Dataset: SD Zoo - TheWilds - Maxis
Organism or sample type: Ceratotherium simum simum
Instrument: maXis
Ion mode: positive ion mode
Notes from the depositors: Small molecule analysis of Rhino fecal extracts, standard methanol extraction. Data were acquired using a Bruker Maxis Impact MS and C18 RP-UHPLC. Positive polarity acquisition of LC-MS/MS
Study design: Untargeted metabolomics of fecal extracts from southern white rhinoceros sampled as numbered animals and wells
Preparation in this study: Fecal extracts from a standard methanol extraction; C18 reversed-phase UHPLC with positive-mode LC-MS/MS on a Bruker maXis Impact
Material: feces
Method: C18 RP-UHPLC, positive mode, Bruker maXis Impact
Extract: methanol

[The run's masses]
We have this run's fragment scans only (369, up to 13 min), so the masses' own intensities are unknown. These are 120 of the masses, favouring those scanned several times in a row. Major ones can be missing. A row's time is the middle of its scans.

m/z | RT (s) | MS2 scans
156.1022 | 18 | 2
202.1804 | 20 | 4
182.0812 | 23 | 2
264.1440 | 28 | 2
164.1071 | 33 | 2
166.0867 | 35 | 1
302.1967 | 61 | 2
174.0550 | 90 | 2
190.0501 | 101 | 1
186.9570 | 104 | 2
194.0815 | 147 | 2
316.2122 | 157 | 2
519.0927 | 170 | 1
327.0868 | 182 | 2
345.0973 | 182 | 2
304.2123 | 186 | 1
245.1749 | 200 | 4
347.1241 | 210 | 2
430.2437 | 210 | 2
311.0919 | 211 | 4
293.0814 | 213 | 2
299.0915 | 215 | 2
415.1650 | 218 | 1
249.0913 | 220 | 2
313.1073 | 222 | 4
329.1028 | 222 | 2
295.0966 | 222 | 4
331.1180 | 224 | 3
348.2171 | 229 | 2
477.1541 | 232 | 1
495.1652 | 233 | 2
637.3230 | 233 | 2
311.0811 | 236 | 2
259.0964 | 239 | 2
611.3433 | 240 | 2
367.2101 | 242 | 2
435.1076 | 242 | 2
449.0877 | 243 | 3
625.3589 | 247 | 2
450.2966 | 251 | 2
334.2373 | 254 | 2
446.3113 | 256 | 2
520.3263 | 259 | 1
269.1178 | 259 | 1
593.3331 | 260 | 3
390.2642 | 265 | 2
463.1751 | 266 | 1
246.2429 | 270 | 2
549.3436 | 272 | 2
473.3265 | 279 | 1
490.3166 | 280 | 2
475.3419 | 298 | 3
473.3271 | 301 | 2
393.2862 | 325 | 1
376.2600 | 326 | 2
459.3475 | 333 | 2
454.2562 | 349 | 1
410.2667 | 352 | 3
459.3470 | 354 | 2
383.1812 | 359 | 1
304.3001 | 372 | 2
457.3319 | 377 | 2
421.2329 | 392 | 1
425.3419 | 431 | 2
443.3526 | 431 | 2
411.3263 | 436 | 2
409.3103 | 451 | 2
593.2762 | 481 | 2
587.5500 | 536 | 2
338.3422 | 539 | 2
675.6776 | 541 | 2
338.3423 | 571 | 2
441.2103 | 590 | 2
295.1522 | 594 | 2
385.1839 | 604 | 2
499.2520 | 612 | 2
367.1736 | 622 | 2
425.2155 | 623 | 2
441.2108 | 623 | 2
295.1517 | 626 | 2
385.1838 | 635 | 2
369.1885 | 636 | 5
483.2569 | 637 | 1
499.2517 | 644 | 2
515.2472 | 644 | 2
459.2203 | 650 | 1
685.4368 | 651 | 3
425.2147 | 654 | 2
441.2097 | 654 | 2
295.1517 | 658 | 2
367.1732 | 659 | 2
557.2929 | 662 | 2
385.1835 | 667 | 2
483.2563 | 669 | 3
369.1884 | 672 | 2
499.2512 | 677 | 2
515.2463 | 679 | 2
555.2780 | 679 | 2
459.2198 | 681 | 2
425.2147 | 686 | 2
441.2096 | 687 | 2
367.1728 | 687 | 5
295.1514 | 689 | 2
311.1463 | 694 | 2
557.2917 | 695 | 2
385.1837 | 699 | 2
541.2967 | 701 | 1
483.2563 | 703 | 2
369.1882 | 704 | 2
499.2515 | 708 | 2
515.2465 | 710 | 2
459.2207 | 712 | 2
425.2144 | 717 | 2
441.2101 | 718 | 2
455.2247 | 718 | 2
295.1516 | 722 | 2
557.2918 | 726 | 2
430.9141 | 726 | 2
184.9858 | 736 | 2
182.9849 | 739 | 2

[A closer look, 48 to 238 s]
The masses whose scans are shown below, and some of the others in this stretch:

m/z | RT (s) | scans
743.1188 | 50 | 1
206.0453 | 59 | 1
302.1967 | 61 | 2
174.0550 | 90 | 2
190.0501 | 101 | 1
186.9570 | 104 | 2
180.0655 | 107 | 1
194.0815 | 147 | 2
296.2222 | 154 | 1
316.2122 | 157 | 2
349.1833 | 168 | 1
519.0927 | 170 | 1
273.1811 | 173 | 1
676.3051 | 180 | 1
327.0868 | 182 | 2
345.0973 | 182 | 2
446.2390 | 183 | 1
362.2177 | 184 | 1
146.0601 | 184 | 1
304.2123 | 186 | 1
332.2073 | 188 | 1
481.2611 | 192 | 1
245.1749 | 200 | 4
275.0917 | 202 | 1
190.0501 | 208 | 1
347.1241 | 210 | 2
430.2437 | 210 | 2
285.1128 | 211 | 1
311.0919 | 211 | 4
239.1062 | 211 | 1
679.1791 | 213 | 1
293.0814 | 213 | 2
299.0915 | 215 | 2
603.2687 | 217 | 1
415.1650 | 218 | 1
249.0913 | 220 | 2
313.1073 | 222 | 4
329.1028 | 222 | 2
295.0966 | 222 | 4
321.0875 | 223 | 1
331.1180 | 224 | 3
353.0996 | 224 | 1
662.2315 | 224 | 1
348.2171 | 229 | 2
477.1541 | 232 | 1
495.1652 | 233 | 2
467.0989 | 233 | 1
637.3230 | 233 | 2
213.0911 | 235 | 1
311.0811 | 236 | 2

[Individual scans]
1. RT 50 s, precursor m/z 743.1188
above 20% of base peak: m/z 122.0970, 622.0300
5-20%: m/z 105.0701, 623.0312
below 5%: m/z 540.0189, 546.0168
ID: Small ions: 122.0970 C8H12N+, 105.0701 C8H9+. No confident formula. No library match.

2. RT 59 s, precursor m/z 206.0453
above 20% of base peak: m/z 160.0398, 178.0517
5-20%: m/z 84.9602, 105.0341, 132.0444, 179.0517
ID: Composition C10H8NO4+; not identified further. This scan alone may not settle the call.

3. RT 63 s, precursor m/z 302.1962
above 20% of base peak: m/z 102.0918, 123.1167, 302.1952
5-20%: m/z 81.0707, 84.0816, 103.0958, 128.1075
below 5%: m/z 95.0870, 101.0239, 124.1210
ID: Tentatively CC1(C)CC(OC(=O)CCC(=O)O)CC(C)(C)N1CCO (C15H27NO5, [M+H]+).
Candidates for C15H27NO5 [M+H]+, with the chance of each: 0.65 CC1(C)CC(OC(=O)CCC(=O)O)CC(C)(C)N1CCO; 0.05 CC1(C)CC(O)CC(C)(C)N1CCOC(=O)CCC(=O)O; 0.04 CCON1C(C)(C)CC(OC(=O)CCC(=O)O)CC1(C)C; 0.03 CC(O)N1C(C)(C)CC(OC(=O)CCC(=O)O)CC1(C)C; 0.23 other
Fragment ions: 81.0707 C6H9+; 84.0816 C5H10N+; 102.0918 C5H12NO+; 123.1167 C9H15+; 128.1075 C7H14NO+; 302.1952 precursor

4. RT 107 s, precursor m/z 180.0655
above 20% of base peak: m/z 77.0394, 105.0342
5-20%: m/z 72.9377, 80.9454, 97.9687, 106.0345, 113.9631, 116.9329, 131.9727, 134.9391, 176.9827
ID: Composition C9H10NO3+; not identified further. Class: Benzene and substituted derivatives. This scan alone may not settle the call.
Fragment ions: 77.0394 C6H5+; 105.0342 C7H5O+

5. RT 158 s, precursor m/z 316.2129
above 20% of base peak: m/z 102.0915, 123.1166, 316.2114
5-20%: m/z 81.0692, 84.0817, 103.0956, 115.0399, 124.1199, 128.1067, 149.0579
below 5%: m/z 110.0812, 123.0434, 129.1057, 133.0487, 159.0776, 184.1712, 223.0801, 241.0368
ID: Likely formula C16H29NO5 ([M+H]+, ion C16H30NO5+). This scan alone may not settle the call.
Candidates for C16H29NO5 [M+H]+, with the chance of each: 0.15 COC(=O)CCC(=O)OCCN1C(C)(C)CC(O)CC1(C)C; 0.04 COC(=O)CCC(=O)OC1CC(C)(C)N(CCO)C(C)(C)C1 (in silico); 0.81 other
Fragment ions: 81.0692 C6H9+; 84.0817 C5H10N+; 102.0915 C5H12NO+; 115.0399 C5H7O3+; 123.1166 C9H15+; 128.1067 C7H14NO+; 316.2114 precursor

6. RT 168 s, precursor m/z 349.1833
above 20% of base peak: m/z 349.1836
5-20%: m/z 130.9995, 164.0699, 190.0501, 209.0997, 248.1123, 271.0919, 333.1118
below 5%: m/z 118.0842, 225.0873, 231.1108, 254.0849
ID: Best ion formula, uncertain: C14H30NaO8+. Another ion of the same compound would help confirm this.

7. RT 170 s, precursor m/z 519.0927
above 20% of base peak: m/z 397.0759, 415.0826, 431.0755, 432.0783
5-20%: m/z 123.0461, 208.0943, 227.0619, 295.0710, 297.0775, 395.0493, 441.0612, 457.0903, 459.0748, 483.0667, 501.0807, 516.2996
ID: Likely formula C27H18O11 ([M+H]+, ion C27H19O11+).

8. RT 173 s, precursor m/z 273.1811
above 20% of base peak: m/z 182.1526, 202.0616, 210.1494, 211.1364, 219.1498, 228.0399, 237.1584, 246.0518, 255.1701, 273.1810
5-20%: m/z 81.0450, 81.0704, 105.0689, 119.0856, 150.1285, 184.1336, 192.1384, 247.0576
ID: Best ion formula, uncertain: C13H25N2O4+.

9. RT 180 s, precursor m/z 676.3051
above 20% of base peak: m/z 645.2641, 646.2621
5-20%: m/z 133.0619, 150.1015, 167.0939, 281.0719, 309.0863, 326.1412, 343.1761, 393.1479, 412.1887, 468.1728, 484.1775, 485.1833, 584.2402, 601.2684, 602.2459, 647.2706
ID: Neutral losses: CH5N to 645.2641. No confident formula. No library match.

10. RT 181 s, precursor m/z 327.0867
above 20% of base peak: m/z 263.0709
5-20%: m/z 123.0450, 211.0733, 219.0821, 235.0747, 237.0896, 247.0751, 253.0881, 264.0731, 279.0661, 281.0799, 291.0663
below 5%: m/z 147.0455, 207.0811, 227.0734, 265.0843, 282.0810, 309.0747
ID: Likely formula C18H14O6 ([M+H]+, ion C18H15O6+). This scan alone may not settle the call.
Candidates for C18H14O6 [M+H]+, with the chance of each: 0.19 Fluostatin B, CC1C(=O)c2cc(O)c3c(c2C(O)C1O)C(=O)c1cccc(O)c1-3; 0.03 Cc1cc(C2CC(O)C(=O)O2)c2c(=O)c3c(O)cccc3oc2c1; 0.78 other
Fragment ions: 207.0811 C15H11O+; 247.0751 C17H11O2+; 263.0709 C17H11O3+; 279.0661 C17H11O4+; 291.0663 C18H11O4+

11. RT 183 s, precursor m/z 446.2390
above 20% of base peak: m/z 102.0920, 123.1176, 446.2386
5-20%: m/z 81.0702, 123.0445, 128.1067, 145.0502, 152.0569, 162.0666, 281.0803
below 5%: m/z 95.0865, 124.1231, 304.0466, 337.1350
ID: Best ion formula, uncertain: C21H36NO9+.
Candidates for C21H35NO9 [M+H]+, with the chance of each: 0.21 CC1(C)CC(OC(=O)CCC(=O)OCCOC(=O)CCC(=O)O)CC(C)(C)N1CCO (in silico); 0.79 other
Fragment ions: 81.0702 C6H9+; 95.0865 C7H11+; 102.0920 C5H12NO+; 123.1176 C9H15+; 128.1067 C7H14NO+; 145.0502 C6H9O4+; 446.2386 precursor

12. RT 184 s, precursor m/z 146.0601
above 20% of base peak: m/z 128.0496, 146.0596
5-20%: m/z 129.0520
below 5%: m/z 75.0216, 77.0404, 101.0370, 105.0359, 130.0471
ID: Composition C9H8NO+; not identified further. This scan alone may not settle the call.
Fragment ions: 128.0496 C9H6N+; 146.0596 precursor

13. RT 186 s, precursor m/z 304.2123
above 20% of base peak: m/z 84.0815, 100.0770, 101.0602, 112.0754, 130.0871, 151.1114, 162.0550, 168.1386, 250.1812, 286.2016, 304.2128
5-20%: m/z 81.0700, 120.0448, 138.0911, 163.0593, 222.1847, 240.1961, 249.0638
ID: Likely formula C15H29NO5 ([M+H]+, ion C15H30NO5+). Class: Fatty Acyls.
Candidates for C15H29NO5 [M+H]+, with the chance of each: 0.11 O=C(O)CCCCCCCC(O)CNCCCCC(=O)O (in silico); 0.89 other
Fragment ions: 81.0700 C6H9+; 84.0815 C5H10N+; 101.0602 C5H9O2+; 112.0754 C6H10NO+; 120.0448 C7H6NO+; 130.0871 C6H12NO2+; 138.0911 C8H12NO+; 151.1114 C10H15O+; 168.1386 C10H18NO+; 222.1847 C14H24NO+; 240.1961 C14H26NO2+; 250.1812 C15H24NO2+; 286.2016 C15H28NO4+; 304.2128 precursor

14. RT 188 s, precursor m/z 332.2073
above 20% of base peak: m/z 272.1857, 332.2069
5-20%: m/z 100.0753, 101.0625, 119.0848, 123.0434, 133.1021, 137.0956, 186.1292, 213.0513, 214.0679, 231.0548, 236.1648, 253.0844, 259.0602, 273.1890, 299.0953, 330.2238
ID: Likely formula C16H29NO6 ([M+H]+, ion C16H30NO6+). This scan alone may not settle the call.
Fragment ions: 100.0753 C5H10NO+; 119.0848 C9H11+; 133.1021 C10H13+; 137.0956 C9H13O+; 236.1648 C14H22NO2+; 272.1857 C14H26NO4+; 332.2069 precursor

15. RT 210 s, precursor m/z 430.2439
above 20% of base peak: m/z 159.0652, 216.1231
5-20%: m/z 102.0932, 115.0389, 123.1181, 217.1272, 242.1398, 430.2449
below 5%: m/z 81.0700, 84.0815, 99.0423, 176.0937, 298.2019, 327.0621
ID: Likely COC(=O)CCC(=O)OCCN1C(C)(C)CC(OC(=O)CCC(=O)OC)CC1(C)C (C21H35NO8, [M+H]+). Class: Carboxylic acids and derivatives.
Candidates for C21H35NO8 [M+H]+, with the chance of each: 0.77 COC(=O)CCC(=O)OCCN1C(C)(C)CC(OC(=O)CCC(=O)OC)CC1(C)C; 0.23 other
Fragment ions: 115.0389 C5H7O3+ (piece *C(=O)CCC(=O)OC); 159.0652 C7H11O4+ (piece *CCOC(=O)CCC(=O)OC); 216.1231 C10H18NO4+; 242.1398 C12H20NO4+; 430.2449 precursor

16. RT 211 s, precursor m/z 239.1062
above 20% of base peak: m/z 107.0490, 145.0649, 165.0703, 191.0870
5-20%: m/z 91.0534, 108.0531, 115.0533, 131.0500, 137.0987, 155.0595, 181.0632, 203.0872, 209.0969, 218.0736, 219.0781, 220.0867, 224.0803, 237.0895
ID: Neutral losses: CH2O to 209.0969. Candidate ion formulas, none certain: C16H15O2+, score 0.51. Under C16H15O2+: fragments: 209.0969 C15H13O+, 165.0703 C13H9+, 145.0649 C10H9O+, 131.0500 C9H7O+, 107.0490 C7H7O+. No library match.

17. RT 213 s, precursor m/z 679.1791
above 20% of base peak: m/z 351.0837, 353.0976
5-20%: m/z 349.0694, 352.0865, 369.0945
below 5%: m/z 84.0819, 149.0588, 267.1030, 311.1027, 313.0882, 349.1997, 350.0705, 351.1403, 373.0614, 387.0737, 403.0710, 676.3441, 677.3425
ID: Best ion formula, uncertain: C36H32NaO12+.
Fragment ions: 349.0694 C18H14NaO6+; 351.0837 C18H16NaO6+; 369.0945 C18H18NaO7+

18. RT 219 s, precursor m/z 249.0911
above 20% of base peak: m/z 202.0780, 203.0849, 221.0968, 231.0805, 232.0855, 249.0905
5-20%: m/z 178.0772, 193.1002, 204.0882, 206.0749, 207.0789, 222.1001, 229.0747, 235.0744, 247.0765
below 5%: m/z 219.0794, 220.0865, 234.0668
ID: Best ion formula, uncertain: C17H13O2+. The call may need more than this one scan.
Fragment ions: 202.0780 C16H10+•; 221.0968 C16H13O+; 231.0805 C17H11O+; 249.0905 precursor

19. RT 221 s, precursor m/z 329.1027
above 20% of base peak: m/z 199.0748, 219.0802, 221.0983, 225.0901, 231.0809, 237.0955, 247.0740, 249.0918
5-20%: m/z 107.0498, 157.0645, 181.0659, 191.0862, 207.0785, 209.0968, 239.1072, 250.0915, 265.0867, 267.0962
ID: Likely formula C18H16O6 ([M+H]+, ion C18H17O6+).
Fragment ions: 107.0498 C7H7O+; 157.0645 C11H9O+; 181.0659 C13H9O+; 191.0862 C15H11+; 199.0748 C13H11O2+; 209.0968 C15H13O+; 219.0802 C16H11O+; 231.0809 C17H11O+; 239.1072 C16H15O2+; 249.0918 C17H13O2+; 265.0867 C17H13O3+

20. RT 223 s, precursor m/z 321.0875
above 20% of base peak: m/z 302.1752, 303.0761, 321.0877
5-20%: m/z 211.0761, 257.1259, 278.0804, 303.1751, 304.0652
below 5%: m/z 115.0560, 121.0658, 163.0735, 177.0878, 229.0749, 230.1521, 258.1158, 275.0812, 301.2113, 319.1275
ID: Best ion formula, uncertain: C18H13N2O4+.

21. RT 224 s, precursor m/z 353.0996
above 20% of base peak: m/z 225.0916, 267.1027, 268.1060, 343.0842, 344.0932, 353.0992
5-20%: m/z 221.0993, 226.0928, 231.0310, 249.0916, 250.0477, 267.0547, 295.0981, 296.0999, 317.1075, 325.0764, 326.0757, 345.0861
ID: No confident formula. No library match.

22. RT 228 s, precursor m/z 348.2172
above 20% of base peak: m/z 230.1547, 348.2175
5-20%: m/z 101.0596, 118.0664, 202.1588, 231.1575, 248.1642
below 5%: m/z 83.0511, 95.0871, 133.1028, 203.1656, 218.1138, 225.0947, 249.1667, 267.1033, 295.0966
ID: Composition C20H30NO4+; not identified further. This scan alone may not settle the call.
Fragment ions: 101.0596 C5H9O2+; 118.0664 C8H8N+; 202.1588 C14H20N+; 230.1547 C15H20NO+; 248.1642 C15H22NO2+; 348.2175 precursor

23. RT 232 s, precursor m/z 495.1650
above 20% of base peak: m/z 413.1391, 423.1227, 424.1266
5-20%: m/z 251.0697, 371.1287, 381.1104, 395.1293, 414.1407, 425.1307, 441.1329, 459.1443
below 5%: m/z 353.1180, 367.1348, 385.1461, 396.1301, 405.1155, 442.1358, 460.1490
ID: Best ion formula, uncertain: C27H27O9+.
Fragment ions: 367.1348 C25H19O3+; 371.1287 C24H19O4+; 395.1293 C26H19O4+; 413.1391 C26H21O5+; 423.1227 C27H19O5+; 441.1329 C27H21O6+; 459.1443 C27H23O7+

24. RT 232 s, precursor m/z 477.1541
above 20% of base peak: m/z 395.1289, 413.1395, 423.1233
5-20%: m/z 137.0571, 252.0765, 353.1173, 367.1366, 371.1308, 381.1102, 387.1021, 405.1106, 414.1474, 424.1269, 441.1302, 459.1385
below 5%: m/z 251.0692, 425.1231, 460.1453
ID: Best ion formula, uncertain: C27H25O8+. This scan alone may not settle the call.
Fragment ions: 353.1173 C24H17O3+; 387.1021 C27H15O3+; 395.1289 C26H19O4+; 413.1395 C26H21O5+; 423.1233 C27H19O5+; 425.1231 C23H21O8+

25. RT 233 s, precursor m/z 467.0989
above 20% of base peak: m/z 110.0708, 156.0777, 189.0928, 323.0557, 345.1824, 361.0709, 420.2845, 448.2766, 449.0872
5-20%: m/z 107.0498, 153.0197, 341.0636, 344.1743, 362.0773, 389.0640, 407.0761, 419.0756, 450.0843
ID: Best ion formula, uncertain: C24H19O10+. This scan alone may not settle the call.

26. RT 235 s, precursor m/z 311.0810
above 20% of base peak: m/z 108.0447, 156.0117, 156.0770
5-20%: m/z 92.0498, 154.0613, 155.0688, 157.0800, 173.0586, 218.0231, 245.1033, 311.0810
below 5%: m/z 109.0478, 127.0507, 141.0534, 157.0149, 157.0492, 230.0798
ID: Likely Sulfadimethoxine, COc1cc(NS(=O)(=O)c2ccc(N)cc2)nc(OC)n1 (C12H14N4O4S, [M+H]+). Class: Benzene and substituted derivatives.
Candidates for C12H14N4O4S [M+H]+, with the chance of each: 0.79 Sulfadimethoxine, COc1cc(NS(=O)(=O)c2ccc(N)cc2)nc(OC)n1; 0.09 sulphamoprine, COc1cc(OC)nc(NS(=O)(=O)c2ccc(N)cc2)n1; 0.05 Sulfadoxine, COc1ncnc(NS(=O)(=O)c2ccc(N)cc2)c1OC; 0.07 other
Fragment ions: 92.0498 C6H6N+ (piece *c1ccc(N)cc1); 108.0447 C6H6NO+; 154.0613 C6H8N3O2+ (piece *Nc1cc(OC)nc(OC)n1); 156.0117 C6H6NO2S+ (piece *S(=O)(=O)c1ccc(N)cc1); 156.0770 C6H10N3O2+ (piece *Nc1cc(OC)nc(OC)n1); 218.0231 C6H8N3O4S+ (piece *S(=O)(=O)Nc1cc(OC)nc(OC)n1); 245.1033 C12H13N4O2+; 311.0810 precursor

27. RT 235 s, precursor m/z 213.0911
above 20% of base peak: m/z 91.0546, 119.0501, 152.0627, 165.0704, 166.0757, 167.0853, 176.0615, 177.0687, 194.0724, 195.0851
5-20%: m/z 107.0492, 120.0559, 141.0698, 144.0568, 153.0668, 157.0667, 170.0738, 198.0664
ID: Likely formula C14H12O2 ([M+H]+, ion C14H13O2+).
Candidates for C14H12O2 [M+H]+, with the chance of each: 0.08 3-[(E)-2-(4-hydroxyphenyl)ethenyl]phenol, Oc1ccc(C=Cc2cccc(O)c2)cc1; 0.07 stilbene-4,4'-diol, Oc1ccc(C=Cc2ccc(O)cc2)cc1; 0.85 other
Fragment ions: 91.0546 C7H7+; 107.0492 C7H7O+; 119.0501 C8H7O+; 141.0698 C11H9+; 144.0568 C10H8O+•; 152.0627 C12H8+•; 165.0704 C13H9+; 167.0853 C13H11+; 170.0738 C12H10O+•; 176.0615 C14H8+•; 194.0724 C14H10O+•

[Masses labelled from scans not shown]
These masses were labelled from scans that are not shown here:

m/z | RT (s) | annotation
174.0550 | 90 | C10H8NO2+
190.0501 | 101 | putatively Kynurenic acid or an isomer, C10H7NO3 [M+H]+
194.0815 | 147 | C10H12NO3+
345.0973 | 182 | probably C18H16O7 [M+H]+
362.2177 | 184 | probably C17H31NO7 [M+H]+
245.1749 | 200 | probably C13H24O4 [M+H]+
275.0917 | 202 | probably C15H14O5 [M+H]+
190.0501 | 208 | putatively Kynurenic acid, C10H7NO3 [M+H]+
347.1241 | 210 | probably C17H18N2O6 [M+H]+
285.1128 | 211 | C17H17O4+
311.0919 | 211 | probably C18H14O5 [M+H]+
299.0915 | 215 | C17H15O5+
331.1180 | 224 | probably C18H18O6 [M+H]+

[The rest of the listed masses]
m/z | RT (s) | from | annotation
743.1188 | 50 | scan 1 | unlabelled
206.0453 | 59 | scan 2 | probably C10H8NO4+
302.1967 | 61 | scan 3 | tentatively CC1(C)CC(OC(=O)CCC(=O)O)CC(C)(C)N1CCO, C15H27NO5 [M+H]+, usually a lab contaminant
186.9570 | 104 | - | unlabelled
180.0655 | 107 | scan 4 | probably C9H10NO3+
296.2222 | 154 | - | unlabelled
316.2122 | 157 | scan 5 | probably C16H29NO5 [M+H]+
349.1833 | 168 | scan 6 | tentatively C14H30NaO8+
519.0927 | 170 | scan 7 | probably C27H18O11 [M+H]+
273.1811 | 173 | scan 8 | tentatively C13H25N2O4+
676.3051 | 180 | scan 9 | unlabelled
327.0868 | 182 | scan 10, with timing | probably [M+H-H2O]+ of the molecule that gives 345.0973 (C18H16O7)
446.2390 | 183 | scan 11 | tentatively C21H36NO9+
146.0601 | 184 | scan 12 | probably C9H8NO+
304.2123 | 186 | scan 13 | probably C15H29NO5 [M+H]+
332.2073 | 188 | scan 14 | probably C16H29NO6 [M+H]+
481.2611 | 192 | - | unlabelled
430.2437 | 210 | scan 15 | likely COC(=O)CCC(=O)OCCN1C(C)(C)CC(OC(=O)CCC(=O)OC)CC1(C)C, C21H35NO8 [M+H]+, usually a lab contaminant
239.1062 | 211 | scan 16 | unlabelled
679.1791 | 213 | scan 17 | tentatively C36H32NaO12+
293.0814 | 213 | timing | probably [M+H-H2O]+ of the molecule that gives 311.0919 (C18H14O5)
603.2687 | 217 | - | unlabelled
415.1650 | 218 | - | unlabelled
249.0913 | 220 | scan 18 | tentatively C17H13O2+
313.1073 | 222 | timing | probably [M+H-H2O]+ of the molecule that gives 331.1180 (C18H18O6)
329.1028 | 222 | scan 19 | probably C18H16O6 [M+H]+
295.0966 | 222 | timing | probably [M+H-2H2O]+ of the molecule that gives 331.1180 (C18H18O6)
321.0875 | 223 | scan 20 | tentatively C18H13N2O4+
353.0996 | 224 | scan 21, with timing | probably [M+Na]+ of the molecule that gives 331.1180 (C18H18O6)
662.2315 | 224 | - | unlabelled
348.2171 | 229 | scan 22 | probably C20H30NO4+
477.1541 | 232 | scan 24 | tentatively C27H25O8+
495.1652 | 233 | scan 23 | tentatively C27H27O9+
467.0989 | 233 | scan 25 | tentatively C24H19O10+
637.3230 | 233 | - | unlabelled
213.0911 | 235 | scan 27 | probably C14H12O2 [M+H]+
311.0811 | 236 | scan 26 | likely Sulfadimethoxine, C12H14N4O4S [M+H]+, often an added standard

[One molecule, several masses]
- At 182 s, 2 masses probably come from one molecule, C18H16O7: 345.0973 [M+H]+ and 327.0868 [M+H-H2O]+.
- At 211 s, 2 masses probably come from one molecule, C18H14O5: 311.0919 [M+H]+ and 293.0814 [M+H-H2O]+.
- At 224 s, 4 masses probably come from one molecule, C18H18O6: 331.1180 [M+H]+, 353.0996 [M+Na]+, 313.1073 [M+H-H2O]+ and 295.0966 [M+H-2H2O]+.